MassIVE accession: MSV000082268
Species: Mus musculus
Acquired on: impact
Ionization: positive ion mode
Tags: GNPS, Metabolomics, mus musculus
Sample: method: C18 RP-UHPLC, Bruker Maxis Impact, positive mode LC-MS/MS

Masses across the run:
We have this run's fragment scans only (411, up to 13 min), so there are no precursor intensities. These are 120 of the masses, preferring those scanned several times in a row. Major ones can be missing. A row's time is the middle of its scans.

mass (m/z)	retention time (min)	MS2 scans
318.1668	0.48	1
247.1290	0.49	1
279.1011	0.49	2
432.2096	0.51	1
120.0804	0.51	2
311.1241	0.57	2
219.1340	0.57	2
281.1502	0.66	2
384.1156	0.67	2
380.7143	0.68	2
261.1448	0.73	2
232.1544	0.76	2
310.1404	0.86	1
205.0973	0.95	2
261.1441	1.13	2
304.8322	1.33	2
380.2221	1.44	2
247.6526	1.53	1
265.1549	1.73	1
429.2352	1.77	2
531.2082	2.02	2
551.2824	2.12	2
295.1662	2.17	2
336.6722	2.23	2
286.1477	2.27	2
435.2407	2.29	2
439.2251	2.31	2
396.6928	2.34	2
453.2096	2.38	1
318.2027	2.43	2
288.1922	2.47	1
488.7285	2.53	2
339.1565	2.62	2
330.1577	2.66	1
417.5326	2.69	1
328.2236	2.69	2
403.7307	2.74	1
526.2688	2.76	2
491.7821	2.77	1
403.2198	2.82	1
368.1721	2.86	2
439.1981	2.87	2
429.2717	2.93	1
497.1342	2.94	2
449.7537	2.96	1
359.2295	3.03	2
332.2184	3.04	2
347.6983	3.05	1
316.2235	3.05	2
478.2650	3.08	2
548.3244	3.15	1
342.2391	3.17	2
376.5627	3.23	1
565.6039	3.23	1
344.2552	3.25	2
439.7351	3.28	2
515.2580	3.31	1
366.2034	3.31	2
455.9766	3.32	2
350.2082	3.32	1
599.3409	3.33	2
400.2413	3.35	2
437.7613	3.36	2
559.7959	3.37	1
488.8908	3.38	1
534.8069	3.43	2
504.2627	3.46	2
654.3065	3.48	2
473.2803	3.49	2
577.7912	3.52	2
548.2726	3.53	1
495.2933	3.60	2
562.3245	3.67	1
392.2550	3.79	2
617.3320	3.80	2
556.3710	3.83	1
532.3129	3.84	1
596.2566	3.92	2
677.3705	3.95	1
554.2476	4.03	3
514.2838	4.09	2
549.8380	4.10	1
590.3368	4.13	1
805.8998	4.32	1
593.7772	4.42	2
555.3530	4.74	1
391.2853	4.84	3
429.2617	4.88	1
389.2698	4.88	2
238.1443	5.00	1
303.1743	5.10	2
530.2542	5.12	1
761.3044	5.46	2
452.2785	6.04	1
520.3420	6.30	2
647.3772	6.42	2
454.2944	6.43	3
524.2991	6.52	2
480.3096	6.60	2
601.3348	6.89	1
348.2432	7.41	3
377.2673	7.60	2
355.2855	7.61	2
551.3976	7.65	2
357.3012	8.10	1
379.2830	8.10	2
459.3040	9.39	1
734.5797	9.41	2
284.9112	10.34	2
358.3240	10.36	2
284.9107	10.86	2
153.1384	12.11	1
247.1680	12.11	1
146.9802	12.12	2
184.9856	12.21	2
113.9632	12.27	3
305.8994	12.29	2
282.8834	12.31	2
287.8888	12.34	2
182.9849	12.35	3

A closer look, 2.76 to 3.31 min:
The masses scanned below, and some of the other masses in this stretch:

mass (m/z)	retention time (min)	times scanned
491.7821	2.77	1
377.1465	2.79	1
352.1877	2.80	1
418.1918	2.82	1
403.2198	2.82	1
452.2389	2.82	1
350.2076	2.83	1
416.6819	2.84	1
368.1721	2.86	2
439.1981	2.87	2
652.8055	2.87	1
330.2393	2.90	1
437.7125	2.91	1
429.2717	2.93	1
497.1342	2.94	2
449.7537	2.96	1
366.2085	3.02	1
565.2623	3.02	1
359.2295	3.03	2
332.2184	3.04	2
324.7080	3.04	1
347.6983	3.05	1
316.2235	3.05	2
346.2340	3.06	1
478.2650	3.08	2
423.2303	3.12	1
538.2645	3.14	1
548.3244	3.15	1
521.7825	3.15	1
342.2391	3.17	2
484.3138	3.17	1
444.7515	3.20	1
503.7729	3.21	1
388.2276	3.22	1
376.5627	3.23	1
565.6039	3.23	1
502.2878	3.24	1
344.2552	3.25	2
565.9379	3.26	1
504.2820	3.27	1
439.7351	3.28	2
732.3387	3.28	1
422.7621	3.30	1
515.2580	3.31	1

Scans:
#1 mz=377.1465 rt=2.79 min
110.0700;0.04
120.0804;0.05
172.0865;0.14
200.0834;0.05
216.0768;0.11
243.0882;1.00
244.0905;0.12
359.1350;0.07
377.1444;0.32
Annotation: Tentative: Riboflavin (C17H20N4O6, [M+H]+), Cc1cc2nc3c(=O)[nH]c(=O)nc-3n(CC(O)C(O)C(O)CO)c2cc1C, or a close isomer. Belongs to Pteridines and derivatives.
Assigned peaks: 377.1444: precursor; 359.1350: C17H19N4O5+ (H2O lost); 243.0882: C12H11N4O2+; 172.0865: C10H10N3+

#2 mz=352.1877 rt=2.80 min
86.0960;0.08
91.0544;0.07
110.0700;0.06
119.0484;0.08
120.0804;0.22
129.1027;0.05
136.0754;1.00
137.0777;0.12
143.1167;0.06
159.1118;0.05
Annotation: Tentatively Tyr-Leu-Gly, CC(C)CC(NC(=O)C(N)Cc1ccc(O)cc1)C(=O)NCC(=O)O or a related isomer (C17H25N3O5, [M+H]+).
Assigned peaks: 159.1118: C7H15N2O2+; 136.0754: C8H10NO+; 119.0484: C8H7O+; 91.0544: C7H7+; 86.0960: C5H12N+
Chance of each structure for C17H25N3O5 [M+H]+: Tyr-Leu-Gly, CC(C)CC(NC(=O)C(N)Cc1ccc(O)cc1)C(=O)NCC(=O)O: 17%; Tyr-Ile-Gly, CCC(C)C(NC(=O)C(N)Cc1ccc(O)cc1)C(=O)NCC(=O)O: 5%; something else: 78%

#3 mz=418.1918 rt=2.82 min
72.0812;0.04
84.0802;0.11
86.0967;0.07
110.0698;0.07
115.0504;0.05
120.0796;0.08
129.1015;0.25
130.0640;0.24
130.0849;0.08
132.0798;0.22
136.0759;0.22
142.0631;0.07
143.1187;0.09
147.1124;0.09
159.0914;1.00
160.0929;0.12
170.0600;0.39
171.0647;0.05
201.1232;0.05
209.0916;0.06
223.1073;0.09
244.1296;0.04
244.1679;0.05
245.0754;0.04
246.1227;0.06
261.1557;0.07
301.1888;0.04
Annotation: By mass alone: 159.0914 C10H11N2+, 147.1124 C6H15N2O2+, 136.0759 C8H10NO+, 115.0504 C4H7N2O2+, 86.0967 C5H12N+, 84.0802 C5H10N+. Commonly read as 159.0914 (tryptophan immonium), 136.0759 (tyrosine immonium), though other structures fit.

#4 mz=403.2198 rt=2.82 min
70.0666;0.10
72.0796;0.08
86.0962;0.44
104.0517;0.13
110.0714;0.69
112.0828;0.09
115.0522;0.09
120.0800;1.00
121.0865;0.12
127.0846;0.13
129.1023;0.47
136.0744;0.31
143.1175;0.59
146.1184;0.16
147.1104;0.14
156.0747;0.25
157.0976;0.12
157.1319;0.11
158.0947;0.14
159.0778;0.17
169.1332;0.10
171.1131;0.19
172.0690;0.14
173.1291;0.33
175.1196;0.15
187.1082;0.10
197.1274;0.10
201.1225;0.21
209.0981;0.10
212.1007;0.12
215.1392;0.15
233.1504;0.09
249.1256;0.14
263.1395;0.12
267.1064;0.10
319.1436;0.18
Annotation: By mass alone: 169.1332 C9H17N2O+, 143.1175 C7H15N2O+, 121.0865 C5H13O3+, 86.0962 C5H12N+. Commonly read as 86.0962 (leucine or isoleucine immonium), though other structures fit.

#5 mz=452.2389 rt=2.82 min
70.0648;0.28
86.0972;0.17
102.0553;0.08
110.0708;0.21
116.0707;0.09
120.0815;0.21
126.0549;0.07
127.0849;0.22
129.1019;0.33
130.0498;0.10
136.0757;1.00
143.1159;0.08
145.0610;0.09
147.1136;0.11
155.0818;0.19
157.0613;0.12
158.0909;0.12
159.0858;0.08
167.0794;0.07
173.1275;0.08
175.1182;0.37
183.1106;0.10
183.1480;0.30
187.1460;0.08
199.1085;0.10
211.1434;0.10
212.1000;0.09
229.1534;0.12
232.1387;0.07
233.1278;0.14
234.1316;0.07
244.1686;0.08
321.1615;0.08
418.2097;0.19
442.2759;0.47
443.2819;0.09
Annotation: Best ion formula, uncertain: C20H35N3NaO7+. Another ion of the same compound would help confirm this.
Assigned peaks: 321.1615: C11H26N2NaO7+; 244.1686: C16H22NO+; 233.1278: C13H17N2O2+; 229.1534: C11H21N2O3+; 212.1000: C7H15N3NaO3+; 211.1434: C11H19N2O2+; 199.1085: C12H16NaO+; 183.1480: C10H19N2O+; 183.1106: C7H16N2NaO2+; 173.1275: C8H17N2O2+; 167.0794: C6H12N2NaO2+; 155.0818: C7H11N2O2+; 145.0610: C5H9N2O3+; 136.0757: C8H10NO+; 130.0498: C5H8NO3+; 127.0849: C4H12N2NaO+; 126.0549: C6H8NO2+; 116.0707: C5H10NO2+; 110.0708: C5H8N3+; 102.0553: C4H8NO2+; 86.0972: C5H12N+; 70.0648: C4H8N+

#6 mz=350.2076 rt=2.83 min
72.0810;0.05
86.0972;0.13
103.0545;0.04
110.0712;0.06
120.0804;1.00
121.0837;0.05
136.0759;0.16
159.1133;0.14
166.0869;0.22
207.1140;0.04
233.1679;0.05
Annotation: Likely formula C18H27N3O4 ([M+H]+, ion C18H28N3O4+).
Assigned peaks: 166.0869: C9H12NO2+; 159.1133: C7H15N2O2+; 136.0759: C8H10NO+; 110.0712: C5H8N3+; 103.0545: C8H7+; 86.0972: C5H12N+; 72.0810: C4H10N+
Chance of each structure for C18H27N3O4 [M+H]+: Phe-Leu-Ala, CC(C)CC(NC(=O)C(N)Cc1ccccc1)C(=O)NC(C)C(=O)O: 14%; Phe-Ala-Ile, CCC(C)C(NC(=O)C(C)NC(=O)C(N)Cc1ccccc1)C(=O)O: 7%; Phe-Ile-Ala, CCC(C)C(NC(=O)C(N)Cc1ccccc1)C(=O)NC(C)C(=O)O: 6%; something else: 73%

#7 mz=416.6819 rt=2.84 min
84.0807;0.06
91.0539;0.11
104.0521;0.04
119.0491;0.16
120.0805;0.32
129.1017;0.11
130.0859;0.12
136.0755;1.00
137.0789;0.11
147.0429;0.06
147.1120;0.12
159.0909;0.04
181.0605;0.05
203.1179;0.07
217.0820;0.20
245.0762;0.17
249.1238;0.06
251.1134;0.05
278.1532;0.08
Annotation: By mass alone: 147.1120 C6H15N2O2+, 136.0755 C8H10NO+, 130.0859 C6H12NO2+, 91.0539 C7H7+, 84.0807 C5H10N+. Commonly read as 136.0755 (tyrosine immonium), though other structures fit.

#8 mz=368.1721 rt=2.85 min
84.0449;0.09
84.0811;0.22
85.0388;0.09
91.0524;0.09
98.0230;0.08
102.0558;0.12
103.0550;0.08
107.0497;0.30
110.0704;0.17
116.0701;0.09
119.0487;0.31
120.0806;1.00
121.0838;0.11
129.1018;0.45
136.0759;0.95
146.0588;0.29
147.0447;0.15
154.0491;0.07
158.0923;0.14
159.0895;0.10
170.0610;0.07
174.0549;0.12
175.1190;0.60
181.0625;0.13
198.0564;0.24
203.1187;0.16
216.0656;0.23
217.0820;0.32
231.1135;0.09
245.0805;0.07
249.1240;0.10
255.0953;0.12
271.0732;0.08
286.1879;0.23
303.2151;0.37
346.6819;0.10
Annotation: By mass alone: 158.0923 C6H12N3O2+, 136.0759 C8H10NO+, 116.0701 C5H10NO2+, 110.0704 C5H8N3+, 107.0497 C7H7O+, 98.0230 C4H4NO2+, 85.0388 C3H5N2O+, 84.0811 C5H10N+, 84.0449 C4H6NO+. Commonly read as 136.0759 (tyrosine immonium), 110.0704 (histidine immonium), 84.0811 (lysine or pipecolate immonium), though other structures fit.

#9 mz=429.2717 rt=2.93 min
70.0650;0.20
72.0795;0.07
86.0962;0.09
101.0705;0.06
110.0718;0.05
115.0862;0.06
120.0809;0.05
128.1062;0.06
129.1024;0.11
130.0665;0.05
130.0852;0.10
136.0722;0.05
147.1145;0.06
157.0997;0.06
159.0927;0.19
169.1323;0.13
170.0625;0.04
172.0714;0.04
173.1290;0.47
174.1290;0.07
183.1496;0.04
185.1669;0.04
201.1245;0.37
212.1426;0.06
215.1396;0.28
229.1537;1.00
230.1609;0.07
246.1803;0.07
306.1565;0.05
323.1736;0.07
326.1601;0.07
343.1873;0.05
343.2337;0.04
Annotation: Likely formula C20H36N4O6 ([M+H]+, ion C20H37N4O6+).
Assigned peaks: 343.2337: C16H31N4O4+ (C4H6O2 lost); 343.1873: C16H27N2O6+ (C4H10N2 lost); 326.1601: C16H24NO6+; 246.1803: C11H24N3O3+; 229.1537: C11H21N2O3+; 215.1396: C10H19N2O3+; 212.1426: C15H18N+; 183.1496: C10H19N2O+; 173.1290: C8H17N2O2+; 172.0714: C6H10N3O3+; 169.1323: C9H17N2O+; 136.0722: C3H10N3O3+; 130.0852: C6H12NO2+; 128.1062: C7H14NO+; 115.0862: C5H11N2O+; 110.0718: C5H8N3+; 101.0705: C4H9N2O+; 86.0962: C5H12N+; 70.0650: C4H8N+

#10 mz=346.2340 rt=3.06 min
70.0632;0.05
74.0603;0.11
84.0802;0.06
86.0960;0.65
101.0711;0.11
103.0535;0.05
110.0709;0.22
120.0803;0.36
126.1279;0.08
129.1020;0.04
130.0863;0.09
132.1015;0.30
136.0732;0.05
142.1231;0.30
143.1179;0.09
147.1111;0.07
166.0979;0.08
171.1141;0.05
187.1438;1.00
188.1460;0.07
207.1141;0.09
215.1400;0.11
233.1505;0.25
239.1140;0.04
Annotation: Ion formula C16H32N3O5+; adduct and structure open. Another ion of the same compound would help confirm this.
Assigned peaks: 187.1438: C9H19N2O2+; 166.0979: C8H12N3O+; 143.1179: C7H15N2O+; 142.1231: C8H16NO+; 132.1015: C6H14NO2+; 130.0863: C6H12NO2+; 126.1279: C8H16N+; 110.0709: C5H8N3+; 103.0535: C8H7+; 101.0711: C4H9N2O+; 86.0960: C5H12N+; 84.0802: C5H10N+; 74.0603: C3H8NO+

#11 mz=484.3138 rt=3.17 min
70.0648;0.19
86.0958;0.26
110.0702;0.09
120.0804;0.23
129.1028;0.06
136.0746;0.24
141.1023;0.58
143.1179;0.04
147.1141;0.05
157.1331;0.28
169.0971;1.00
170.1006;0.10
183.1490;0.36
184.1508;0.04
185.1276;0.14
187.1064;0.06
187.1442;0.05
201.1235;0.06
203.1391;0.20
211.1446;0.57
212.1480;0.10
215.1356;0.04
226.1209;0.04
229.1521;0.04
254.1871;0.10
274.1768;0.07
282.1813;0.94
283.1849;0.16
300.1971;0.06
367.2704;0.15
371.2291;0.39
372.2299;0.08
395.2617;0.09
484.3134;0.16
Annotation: Likely formula C23H41N5O6 ([M+H]+, ion C23H42N5O6+). Class: Polypeptides.
Assigned peaks: 484.3134: precursor; 371.2291: C17H31N4O5+; 367.2704: C19H35N4O3+; 282.1813: C14H24N3O3+; 211.1446: C11H19N2O2+; 203.1391: C9H19N2O3+; 201.1235: C9H17N2O3+; 187.1442: C9H19N2O2+; 185.1276: C9H17N2O2+; 183.1490: C10H19N2O+; 169.0971: C8H13N2O2+; 157.1331: C8H17N2O+; 143.1179: C7H15N2O+; 141.1023: C7H13N2O+; 136.0746: C8H10NO+; 110.0702: C5H8N3+; 86.0958: C5H12N+; 70.0648: C4H8N+

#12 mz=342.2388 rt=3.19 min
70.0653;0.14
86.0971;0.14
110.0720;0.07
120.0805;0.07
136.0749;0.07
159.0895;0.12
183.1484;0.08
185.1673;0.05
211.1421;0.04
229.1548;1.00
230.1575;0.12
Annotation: Formula C17H31N3O4, ion [M+H]+. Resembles diprotin A (CCC(C)C(N)C(=O)N1CCCC1C(=O)NC(C(=O)O)C(C)CC) but not peak for peak; possibly an isomer. (Organic acids and derivatives / Carboxylic acids and derivatives).
Assigned peaks: 229.1548: C11H21N2O3+; 183.1484: C10H19N2O+; 86.0971: C5H12N+; 70.0653: C4H8N+

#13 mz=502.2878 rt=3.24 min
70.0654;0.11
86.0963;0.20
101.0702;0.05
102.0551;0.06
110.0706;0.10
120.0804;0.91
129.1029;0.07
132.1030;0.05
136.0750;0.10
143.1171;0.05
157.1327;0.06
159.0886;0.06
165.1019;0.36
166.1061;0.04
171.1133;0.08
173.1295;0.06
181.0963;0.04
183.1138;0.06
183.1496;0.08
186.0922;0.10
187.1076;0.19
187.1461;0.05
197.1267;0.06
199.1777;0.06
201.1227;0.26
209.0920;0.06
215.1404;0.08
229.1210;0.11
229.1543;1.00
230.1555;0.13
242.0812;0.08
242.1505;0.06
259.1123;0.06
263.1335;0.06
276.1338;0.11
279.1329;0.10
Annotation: Likely formula C22H39N5O8 ([M+H]+, ion C22H40N5O8+). A better scan would help confirm this.
Assigned peaks: 279.1329: C14H19N2O4+; 276.1338: C14H18N3O3+; 263.1335: C9H19N4O5+; 242.1505: C11H20N3O3+; 242.0812: C14H12NO3+; 229.1543: C11H21N2O3+; 209.0920: C10H13N2O3+; 201.1227: C9H17N2O3+; 187.1076: C8H15N2O3+; 183.1496: C10H19N2O+; 181.0963: C9H13N2O2+; 171.1133: C8H15N2O2+; 165.1019: C9H13N2O+; 157.1327: C8H17N2O+; 143.1171: C7H15N2O+; 136.0750: C8H10NO+; 110.0706: C5H8N3+; 102.0551: C4H8NO2+; 101.0702: C4H9N2O+; 86.0963: C5H12N+; 70.0654: C4H8N+

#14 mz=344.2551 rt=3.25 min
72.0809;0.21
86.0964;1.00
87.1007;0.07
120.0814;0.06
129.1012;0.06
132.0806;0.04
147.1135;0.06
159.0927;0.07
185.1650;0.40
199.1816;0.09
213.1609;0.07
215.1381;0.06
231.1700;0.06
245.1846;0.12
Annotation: Likely formula C17H33N3O4 ([M+H]+, ion C17H34N3O4+). Class: Polypeptides.
Assigned peaks: 245.1846: C12H25N2O3+ (C5H9NO lost); 231.1700: C11H23N2O3+; 215.1381: C10H19N2O3+; 185.1650: C10H21N2O+; 147.1135: C6H15N2O2+; 132.0806: C9H10N+; 86.0964: C5H12N+; 72.0809: C4H10N+
Chance of each structure for C17H33N3O4 [M+H]+: Val-Ile-Ile, CCC(C)C(NC(=O)C(NC(=O)C(N)C(C)C)C(C)CC)C(=O)O: 6%; Val-Ile-Leu, CCC(C)C(NC(=O)C(N)C(C)C)C(=O)NC(CC(C)C)C(=O)O: 4%; Val-Leu-Ile, CCC(C)C(NC(=O)C(CC(C)C)NC(=O)C(N)C(C)C)C(=O)O: 3%; something else: 87%

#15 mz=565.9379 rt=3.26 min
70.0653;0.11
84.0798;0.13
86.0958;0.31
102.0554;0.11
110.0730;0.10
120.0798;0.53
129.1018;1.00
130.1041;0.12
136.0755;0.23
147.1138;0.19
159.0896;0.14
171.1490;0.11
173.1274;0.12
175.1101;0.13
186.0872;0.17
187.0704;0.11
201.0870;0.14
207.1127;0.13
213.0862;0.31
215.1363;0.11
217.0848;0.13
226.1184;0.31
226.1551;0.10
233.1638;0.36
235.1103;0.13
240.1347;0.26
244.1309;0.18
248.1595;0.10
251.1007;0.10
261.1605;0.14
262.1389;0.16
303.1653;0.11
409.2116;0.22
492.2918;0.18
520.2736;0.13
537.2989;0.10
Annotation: By mass alone: 171.1490 C9H19N2O+, 136.0755 C8H10NO+, 102.0554 C4H8NO2+, 86.0958 C5H12N+, 70.0653 C4H8N+. Commonly read as 136.0755 (tyrosine immonium), 86.0958 (leucine or isoleucine immonium), though other structures fit.

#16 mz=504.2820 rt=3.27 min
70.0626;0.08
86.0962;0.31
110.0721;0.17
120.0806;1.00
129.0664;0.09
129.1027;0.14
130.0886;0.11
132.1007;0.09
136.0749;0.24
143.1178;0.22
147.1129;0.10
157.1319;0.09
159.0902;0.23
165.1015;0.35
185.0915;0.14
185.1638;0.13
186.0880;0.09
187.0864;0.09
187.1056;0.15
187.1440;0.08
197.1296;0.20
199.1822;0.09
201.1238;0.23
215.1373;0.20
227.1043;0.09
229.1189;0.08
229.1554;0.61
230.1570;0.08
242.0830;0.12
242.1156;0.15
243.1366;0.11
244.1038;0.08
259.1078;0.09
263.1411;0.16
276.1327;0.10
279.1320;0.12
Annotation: Likely formula C25H37N5O6 ([M+H]+, ion C25H38N5O6+).
Assigned peaks: 279.1320: C12H17N5O3+•; 276.1327: C14H18N3O3+; 263.1411: C17H17N3+•; 259.1078: C14H15N2O3+; 244.1038: C8H14N5O4+; 243.1366: C16H19O2+; 242.0830: C17H10N2+•; 229.1554: C11H21N2O3+; 229.1189: C10H17N2O4+; 201.1238: C9H17N2O3+; 187.1440: C9H19N2O2+; 187.0864: C11H11N2O+; 185.1638: C10H21N2O+; 185.0915: C8H13N2O3+; 165.1015: C9H13N2O+; 147.1129: C6H15N2O2+; 143.1178: C7H15N2O+; 136.0749: C8H10NO+; 129.0664: C5H9N2O2+; 86.0962: C5H12N+

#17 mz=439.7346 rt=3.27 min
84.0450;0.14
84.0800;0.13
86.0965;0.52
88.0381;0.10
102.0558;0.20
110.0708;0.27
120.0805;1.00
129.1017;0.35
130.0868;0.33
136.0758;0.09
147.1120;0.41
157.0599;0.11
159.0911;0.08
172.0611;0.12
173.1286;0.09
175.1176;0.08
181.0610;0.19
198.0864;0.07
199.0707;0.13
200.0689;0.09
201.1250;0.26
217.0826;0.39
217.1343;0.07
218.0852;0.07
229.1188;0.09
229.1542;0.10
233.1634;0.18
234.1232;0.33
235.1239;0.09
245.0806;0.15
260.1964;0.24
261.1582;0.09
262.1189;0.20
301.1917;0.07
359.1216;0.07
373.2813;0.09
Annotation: By mass alone: 159.0911 C10H11N2+, 157.0599 C6H9N2O3+, 147.1120 C6H15N2O2+, 136.0758 C8H10NO+, 110.0708 C5H8N3+, 86.0965 C5H12N+, 84.0800 C5H10N+, 84.0450 C4H6NO+. Commonly read as 110.0708 (histidine immonium), 86.0965 (leucine or isoleucine immonium), though other structures fit.

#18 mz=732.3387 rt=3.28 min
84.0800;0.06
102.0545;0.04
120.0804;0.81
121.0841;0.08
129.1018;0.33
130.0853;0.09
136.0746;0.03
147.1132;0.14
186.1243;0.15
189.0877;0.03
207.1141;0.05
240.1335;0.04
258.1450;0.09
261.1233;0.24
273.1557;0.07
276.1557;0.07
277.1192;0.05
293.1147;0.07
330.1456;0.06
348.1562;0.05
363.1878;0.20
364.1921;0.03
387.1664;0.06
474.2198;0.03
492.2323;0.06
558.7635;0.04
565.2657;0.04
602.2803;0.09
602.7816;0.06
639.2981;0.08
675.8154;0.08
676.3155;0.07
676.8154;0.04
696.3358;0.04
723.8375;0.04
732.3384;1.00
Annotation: By mass alone: 84.0800 C5H10N+.

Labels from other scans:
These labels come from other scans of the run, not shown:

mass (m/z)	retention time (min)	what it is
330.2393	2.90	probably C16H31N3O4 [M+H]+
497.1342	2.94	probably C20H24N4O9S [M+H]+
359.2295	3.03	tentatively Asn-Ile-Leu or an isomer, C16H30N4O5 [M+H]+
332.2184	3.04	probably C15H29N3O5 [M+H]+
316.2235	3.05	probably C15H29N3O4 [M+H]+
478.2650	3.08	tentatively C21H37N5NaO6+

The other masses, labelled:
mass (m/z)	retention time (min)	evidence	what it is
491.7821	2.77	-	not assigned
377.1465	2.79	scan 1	tentatively Riboflavin or an isomer, C17H20N4O6 [M+H]+
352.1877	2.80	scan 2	tentatively Tyr-Leu-Gly or an isomer, C17H25N3O5 [M+H]+
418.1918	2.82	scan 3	not assigned
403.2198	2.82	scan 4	not assigned
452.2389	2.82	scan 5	tentatively C20H35N3NaO7+
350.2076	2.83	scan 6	probably C18H27N3O4 [M+H]+
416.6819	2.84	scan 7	not assigned
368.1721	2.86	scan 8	not assigned
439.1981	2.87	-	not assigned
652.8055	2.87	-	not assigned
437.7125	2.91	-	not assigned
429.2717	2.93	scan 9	probably C20H36N4O6 [M+H]+
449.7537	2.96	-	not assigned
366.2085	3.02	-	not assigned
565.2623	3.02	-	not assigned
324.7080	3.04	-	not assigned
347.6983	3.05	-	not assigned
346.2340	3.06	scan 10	probably C16H32N3O5+
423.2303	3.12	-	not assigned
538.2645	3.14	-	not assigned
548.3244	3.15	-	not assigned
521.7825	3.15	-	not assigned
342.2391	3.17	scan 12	tentatively diprotin A or an isomer, C17H31N3O4 [M+H]+
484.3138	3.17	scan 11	probably C23H41N5O6 [M+H]+
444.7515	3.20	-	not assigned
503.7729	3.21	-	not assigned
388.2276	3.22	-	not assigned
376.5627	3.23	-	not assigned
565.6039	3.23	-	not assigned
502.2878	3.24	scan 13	probably C22H39N5O8 [M+H]+
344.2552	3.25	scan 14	probably C17H33N3O4 [M+H]+
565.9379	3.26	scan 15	not assigned
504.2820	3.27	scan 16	probably C25H37N5O6 [M+H]+
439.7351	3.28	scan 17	not assigned
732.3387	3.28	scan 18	not assigned
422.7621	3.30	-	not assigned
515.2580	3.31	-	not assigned